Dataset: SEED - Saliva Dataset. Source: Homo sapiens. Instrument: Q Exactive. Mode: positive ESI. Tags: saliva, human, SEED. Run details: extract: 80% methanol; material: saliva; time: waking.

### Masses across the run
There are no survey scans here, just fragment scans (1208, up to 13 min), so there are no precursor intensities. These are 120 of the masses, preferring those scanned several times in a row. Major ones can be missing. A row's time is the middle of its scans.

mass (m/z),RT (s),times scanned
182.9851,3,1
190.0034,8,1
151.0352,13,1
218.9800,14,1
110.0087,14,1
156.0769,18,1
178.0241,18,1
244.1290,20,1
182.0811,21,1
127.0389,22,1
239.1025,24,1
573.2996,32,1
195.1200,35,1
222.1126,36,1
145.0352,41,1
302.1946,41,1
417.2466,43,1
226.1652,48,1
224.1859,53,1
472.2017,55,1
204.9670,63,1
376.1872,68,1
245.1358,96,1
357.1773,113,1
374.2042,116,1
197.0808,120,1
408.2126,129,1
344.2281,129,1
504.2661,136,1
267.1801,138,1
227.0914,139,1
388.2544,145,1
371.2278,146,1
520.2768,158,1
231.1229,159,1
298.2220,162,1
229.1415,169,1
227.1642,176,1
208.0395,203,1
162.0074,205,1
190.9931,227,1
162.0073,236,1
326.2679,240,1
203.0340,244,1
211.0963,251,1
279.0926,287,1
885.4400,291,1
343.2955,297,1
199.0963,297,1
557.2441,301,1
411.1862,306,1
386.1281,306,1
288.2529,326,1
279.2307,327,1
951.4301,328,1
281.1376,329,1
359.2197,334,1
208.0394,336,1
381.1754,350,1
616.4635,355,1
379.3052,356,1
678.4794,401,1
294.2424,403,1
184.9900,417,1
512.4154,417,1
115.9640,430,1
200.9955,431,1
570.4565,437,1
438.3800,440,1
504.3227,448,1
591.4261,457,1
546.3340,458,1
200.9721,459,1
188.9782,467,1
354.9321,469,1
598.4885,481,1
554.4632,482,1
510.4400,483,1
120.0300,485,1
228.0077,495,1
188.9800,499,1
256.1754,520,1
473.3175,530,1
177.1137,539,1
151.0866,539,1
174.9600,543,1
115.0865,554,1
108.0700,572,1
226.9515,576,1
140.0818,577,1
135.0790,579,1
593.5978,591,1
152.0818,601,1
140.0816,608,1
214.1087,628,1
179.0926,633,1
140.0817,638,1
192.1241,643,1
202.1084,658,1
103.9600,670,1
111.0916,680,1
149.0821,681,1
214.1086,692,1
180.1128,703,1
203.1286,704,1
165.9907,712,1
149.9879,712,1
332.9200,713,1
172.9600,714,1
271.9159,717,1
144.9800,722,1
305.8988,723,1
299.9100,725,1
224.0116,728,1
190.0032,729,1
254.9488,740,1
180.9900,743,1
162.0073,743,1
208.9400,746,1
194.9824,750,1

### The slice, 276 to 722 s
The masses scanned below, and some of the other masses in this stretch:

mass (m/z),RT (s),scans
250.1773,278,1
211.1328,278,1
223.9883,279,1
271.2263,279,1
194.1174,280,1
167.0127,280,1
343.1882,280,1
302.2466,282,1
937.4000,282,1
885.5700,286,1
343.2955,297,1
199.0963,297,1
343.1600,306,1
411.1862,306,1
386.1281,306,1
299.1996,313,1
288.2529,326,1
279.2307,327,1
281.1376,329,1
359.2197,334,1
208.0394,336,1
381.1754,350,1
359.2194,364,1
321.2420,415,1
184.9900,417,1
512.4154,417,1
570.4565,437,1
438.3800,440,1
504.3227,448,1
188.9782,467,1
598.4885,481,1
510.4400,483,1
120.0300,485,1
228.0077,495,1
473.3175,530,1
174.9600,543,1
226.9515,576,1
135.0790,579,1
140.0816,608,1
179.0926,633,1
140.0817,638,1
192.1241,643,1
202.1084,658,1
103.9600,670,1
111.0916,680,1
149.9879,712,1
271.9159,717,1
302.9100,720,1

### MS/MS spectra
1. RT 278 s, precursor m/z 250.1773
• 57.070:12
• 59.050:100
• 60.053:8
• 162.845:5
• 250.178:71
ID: Ion C13H25NNaO2+, likely [M+Na]+ of C13H25NO2; structure open. This ion alone may not settle the call. Estimated probability 0.79.
Fragment ions:
57.070 C4H9+ (loss of C9H16NNaO2)
59.050 C3H7O+ (loss of C10H18NNaO)
250.178 C13H25NNaO2+ precursor

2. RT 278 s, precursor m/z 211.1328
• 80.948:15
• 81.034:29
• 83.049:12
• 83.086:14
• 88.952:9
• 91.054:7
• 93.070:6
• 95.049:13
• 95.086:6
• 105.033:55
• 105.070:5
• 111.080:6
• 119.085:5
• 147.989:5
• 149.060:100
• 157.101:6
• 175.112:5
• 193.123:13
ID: Ion C12H19O3+, likely [M+H]+ of C12H18O3; structure open. Estimated probability 0.90.
Ranked candidates for C12H18O3 [M+H]+:
2-furan-octanoic acid, O=C(O)CCCCCCCc1ccco1 (0.11)
other (0.89)
Fragment ions:
81.034 C5H5O+ (loss of C7H14O2)
83.049 C5H7O+ (loss of C7H12O2)
83.086 C6H11+ (loss of C6H8O3)
91.054 C7H7+ (loss of C5H12O3)
93.070 C7H9+ (loss of C5H10O3)
95.049 C6H7O+ (loss of C6H12O2)
95.086 C7H11+ (loss of C5H8O3)
105.033 C7H5O+
105.070 C8H9+ (loss of C4H10O3)
111.080 C7H11O+ (loss of C5H8O2)
119.085 C9H11+ (loss of C3H8O3)
149.060 C9H9O2+
157.101 C12H13+ (loss of 3 H2O)
175.112 C12H15O+ (loss of 2 H2O)
193.123 C12H17O2+ (loss of H2O)

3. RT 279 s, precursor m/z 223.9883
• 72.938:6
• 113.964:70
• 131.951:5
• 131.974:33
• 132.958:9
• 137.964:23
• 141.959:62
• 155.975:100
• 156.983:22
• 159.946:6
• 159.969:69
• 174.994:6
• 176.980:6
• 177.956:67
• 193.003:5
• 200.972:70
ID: Likely inorganic or metal-containing ion. Estimated probability 0.80.

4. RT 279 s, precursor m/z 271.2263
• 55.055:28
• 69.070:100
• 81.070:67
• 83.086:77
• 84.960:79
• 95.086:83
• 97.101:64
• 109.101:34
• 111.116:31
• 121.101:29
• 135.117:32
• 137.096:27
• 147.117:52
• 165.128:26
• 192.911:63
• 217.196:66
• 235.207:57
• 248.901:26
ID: Ion formula C16H31O3+; adduct and structure open. Estimated probability 1.00. Likely class: Fatty Acyls.
Fragment ions:
55.055 C4H7+
69.070 C5H9+
81.070 C6H9+ (loss of C10H22O3)
83.086 C6H11+ (loss of C10H20O3)
95.086 C7H11+ (loss of C9H20O3)
97.101 C7H13+ (loss of C9H18O3)
109.101 C8H13+ (loss of C8H18O3)
111.116 C8H15+ (loss of C8H16O3)
121.101 C9H13+
135.117 C10H15+
137.096 C9H13O+
147.117 C11H15+
217.196 C16H25+ (loss of 3 H2O)
235.207 C16H27O+ (loss of 2 H2O)

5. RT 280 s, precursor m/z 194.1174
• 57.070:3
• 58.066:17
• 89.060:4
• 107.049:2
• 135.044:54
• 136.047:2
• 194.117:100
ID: Tentatively (4-carboxyphenyl)methyl-trimethylazanium, C[N+](C)(C)Cc1ccc(C(=O)O)cc1 (C11H16NO2, [M]+). Estimated probability 0.57.
Ranked candidates for C11H16NO2 [M]+:
(4-carboxyphenyl)methyl-trimethylazanium, C[N+](C)(C)Cc1ccc(C(=O)O)cc1 (0.57)
(3-carboxyphenyl)methyl-trimethylazanium, C[N+](C)(C)Cc1cccc(C(=O)O)c1 (0.06)
other (0.37)
Fragment ions:
57.070 C4H9+ (loss of C7H7NO2)
58.066 C3H8N+ (loss of C8H8O2)
135.044 C8H7O2+ (loss of C3H9N)
194.117 C11H16NO2+ precursor

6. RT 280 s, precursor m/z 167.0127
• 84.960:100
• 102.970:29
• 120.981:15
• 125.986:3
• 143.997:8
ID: Likely inorganic or metal-containing ion. Estimated probability 0.80.

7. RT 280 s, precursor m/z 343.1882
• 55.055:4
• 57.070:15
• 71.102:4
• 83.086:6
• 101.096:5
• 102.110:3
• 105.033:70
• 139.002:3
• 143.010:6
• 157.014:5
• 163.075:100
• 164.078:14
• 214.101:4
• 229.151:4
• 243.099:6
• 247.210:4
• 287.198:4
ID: Ion C14H32O7P+, likely [M+H]+ of C14H31O7P; structure open. This scan alone may not settle the call. Estimated probability 0.87.
Fragment ions:
57.070 C4H9+
83.086 C6H11+
101.096 C6H13O+
105.033 C7H5O+
143.010 C2H8O5P+
163.075 C10H11O2+
243.099 C8H20O6P+ (loss of C6H12O)

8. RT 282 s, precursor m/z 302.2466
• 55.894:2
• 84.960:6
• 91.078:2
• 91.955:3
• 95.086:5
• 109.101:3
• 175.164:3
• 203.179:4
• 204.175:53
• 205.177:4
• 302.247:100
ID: Ion formula probably C20H32NO+. This scan alone may not settle the call. Estimated probability 0.71.
Fragment ions:
95.086 C7H11+
109.101 C8H13+ (loss of C12H19NO)
203.179 C15H23+ (loss of C5H9NO)
204.175 C14H22N+ (loss of C6H10O)
302.247 C20H32NO+ precursor

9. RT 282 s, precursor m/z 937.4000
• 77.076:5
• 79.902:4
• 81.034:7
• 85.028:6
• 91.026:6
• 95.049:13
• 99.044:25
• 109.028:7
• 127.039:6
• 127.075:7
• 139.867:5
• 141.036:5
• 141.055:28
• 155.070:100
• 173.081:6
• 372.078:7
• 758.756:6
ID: Fragments with one fitting formula: 85.028 C4H5O2+, 81.034 C5H5O+. No confident formula. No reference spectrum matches.

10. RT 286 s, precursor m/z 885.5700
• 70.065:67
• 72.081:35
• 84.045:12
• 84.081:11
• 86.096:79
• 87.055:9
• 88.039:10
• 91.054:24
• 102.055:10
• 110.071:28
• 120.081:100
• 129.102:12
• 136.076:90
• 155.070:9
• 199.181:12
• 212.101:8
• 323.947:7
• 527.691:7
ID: Fragments with one fitting formula: 120.081 C8H10N+, 102.055 C4H8NO2+, 91.054 C7H7+, 88.039 C3H6NO2+, 87.055 C3H7N2O+, 86.096 C5H12N+, 84.081 C5H10N+, 84.045 C4H6NO+, 72.081 C4H10N+, 70.065 C4H8N+. No confident formula. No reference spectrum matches.

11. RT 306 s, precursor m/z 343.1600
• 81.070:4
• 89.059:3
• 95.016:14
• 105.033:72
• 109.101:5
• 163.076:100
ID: Fragments with one fitting formula: 109.101 C8H13+. Candidate ion formulas, none certain: C14H31O5S2+ 0.08. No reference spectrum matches.

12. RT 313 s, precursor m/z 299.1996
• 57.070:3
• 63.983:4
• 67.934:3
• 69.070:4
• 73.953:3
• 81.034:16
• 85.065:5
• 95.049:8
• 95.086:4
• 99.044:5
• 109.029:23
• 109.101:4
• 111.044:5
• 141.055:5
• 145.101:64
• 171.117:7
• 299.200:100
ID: Ion formula probably C20H27O2+. Estimated probability 0.74.
Fragment ions:
57.070 C4H9+
69.070 C5H9+
81.034 C5H5O+
85.065 C5H9O+
95.049 C6H7O+
95.086 C7H11+
99.044 C5H7O2+
109.029 C6H5O2+ (loss of C14H22)
109.101 C8H13+ (loss of C12H14O2)
111.044 C6H7O2+ (loss of C14H20)
145.101 C11H13+ (loss of C9H14O2)
171.117 C13H15+ (loss of C7H12O2)
299.200 C20H27O2+ precursor

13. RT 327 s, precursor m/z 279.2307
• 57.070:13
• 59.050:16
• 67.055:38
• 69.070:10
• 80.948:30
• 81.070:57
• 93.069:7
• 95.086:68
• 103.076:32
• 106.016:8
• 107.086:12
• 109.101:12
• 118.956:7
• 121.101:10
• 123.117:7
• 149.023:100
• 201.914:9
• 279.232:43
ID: Ion formula C18H31O2+; adduct and structure open. Estimated probability 1.00. Likely class: Fatty Acyls.
Fragment ions:
57.070 C4H9+
59.050 C3H7O+
67.055 C5H7+
69.070 C5H9+
81.070 C6H9+ (loss of C12H22O2)
93.069 C7H9+ (loss of C11H22O2)
95.086 C7H11+ (loss of C11H20O2)
103.076 C5H11O2+ (loss of C13H20)
107.086 C8H11+ (loss of C10H20O2)
109.101 C8H13+ (loss of C10H18O2)
121.101 C9H13+ (loss of C9H18O2)
123.117 C9H15+ (loss of C9H16O2)
279.232 C18H31O2+ precursor

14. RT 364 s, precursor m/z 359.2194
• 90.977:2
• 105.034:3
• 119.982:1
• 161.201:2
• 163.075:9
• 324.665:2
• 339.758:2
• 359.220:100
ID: Ion formula probably C20H32NaO4+. Estimated probability 0.70.
Fragment ions:
105.034 C7H5O+
119.982 C4HNaO3+•
163.075 C10H11O2+ (loss of C10H21NaO2)
359.220 C20H32NaO4+ precursor

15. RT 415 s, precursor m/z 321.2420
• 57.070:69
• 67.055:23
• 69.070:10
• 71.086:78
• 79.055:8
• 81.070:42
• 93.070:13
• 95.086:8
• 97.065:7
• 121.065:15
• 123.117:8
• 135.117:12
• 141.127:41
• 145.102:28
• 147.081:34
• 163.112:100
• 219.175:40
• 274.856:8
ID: Ion formula probably C20H33O3+. This scan alone may not settle the call. Estimated probability 0.76.
Fragment ions:
57.070 C4H9+
67.055 C5H7+
69.070 C5H9+
71.086 C5H11+
79.055 C6H7+
81.070 C6H9+
93.070 C7H9+
95.086 C7H11+
97.065 C6H9O+
121.065 C8H9O+
123.117 C9H15+ (loss of C11H18O3)
135.117 C10H15+ (loss of C10H18O3)
141.127 C9H17O+ (loss of C11H16O2)
145.102 C11H13+ (loss of C9H20O3)
147.081 C10H11O+ (loss of C10H22O2)
163.112 C11H15O+ (loss of C9H18O2)
219.175 C15H23O+ (loss of C5H10O2)

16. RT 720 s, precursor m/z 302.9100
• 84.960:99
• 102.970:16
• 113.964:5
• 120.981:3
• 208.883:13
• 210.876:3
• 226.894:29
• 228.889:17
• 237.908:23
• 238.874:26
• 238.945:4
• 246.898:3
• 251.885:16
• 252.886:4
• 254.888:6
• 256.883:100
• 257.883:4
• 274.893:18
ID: Likely inorganic or metal-containing ion. Estimated probability 0.80.

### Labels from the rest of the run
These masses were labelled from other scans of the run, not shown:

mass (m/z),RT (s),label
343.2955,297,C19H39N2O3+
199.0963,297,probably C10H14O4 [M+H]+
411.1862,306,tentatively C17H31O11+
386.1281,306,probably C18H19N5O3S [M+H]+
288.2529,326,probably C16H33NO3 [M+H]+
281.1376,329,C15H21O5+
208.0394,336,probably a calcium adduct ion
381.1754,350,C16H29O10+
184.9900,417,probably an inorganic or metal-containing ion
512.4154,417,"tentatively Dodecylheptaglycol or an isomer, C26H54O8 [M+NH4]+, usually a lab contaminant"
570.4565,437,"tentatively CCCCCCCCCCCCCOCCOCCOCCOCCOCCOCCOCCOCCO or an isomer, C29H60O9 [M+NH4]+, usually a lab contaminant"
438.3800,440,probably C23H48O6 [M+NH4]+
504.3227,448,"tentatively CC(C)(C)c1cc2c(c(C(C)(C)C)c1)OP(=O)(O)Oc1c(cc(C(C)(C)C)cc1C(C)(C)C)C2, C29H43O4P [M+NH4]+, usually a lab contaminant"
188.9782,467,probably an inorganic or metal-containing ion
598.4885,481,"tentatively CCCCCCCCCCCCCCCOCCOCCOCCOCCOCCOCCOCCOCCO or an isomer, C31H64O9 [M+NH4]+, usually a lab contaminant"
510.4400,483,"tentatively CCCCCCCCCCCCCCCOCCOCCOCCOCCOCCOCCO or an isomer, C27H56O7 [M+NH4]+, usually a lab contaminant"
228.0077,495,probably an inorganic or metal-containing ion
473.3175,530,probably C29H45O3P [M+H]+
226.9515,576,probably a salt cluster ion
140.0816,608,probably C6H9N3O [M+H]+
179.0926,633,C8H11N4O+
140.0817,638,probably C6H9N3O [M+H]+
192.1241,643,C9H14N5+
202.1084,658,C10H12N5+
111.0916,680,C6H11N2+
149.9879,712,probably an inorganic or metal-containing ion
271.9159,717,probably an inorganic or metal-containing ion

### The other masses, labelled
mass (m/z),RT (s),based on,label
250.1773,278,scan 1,probably C13H25NO2 [M+Na]+
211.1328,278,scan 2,probably C12H18O3 [M+H]+
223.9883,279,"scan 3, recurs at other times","probably an inorganic or metal-containing ion (perhaps background, or a peak's tail)"
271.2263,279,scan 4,C16H31O3+
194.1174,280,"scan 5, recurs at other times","tentatively (4-carboxyphenyl)methyl-trimethylazanium, C11H16NO2 [M]+, usually a lab contaminant (perhaps background, or a peak's tail)"
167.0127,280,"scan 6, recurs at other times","probably an inorganic or metal-containing ion (perhaps background, or a peak's tail)"
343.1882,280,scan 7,probably C14H31O7P [M+H]+
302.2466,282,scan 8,tentatively C20H32NO+
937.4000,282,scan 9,unlabelled
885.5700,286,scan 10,unlabelled
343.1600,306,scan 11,unlabelled
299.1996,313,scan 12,tentatively C20H27O2+
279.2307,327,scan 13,C18H31O2+
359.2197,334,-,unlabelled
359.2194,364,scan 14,tentatively C20H32NaO4+
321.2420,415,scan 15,tentatively C20H33O3+
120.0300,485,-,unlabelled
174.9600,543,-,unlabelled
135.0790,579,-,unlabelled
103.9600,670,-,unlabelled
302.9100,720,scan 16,probably an inorganic or metal-containing ion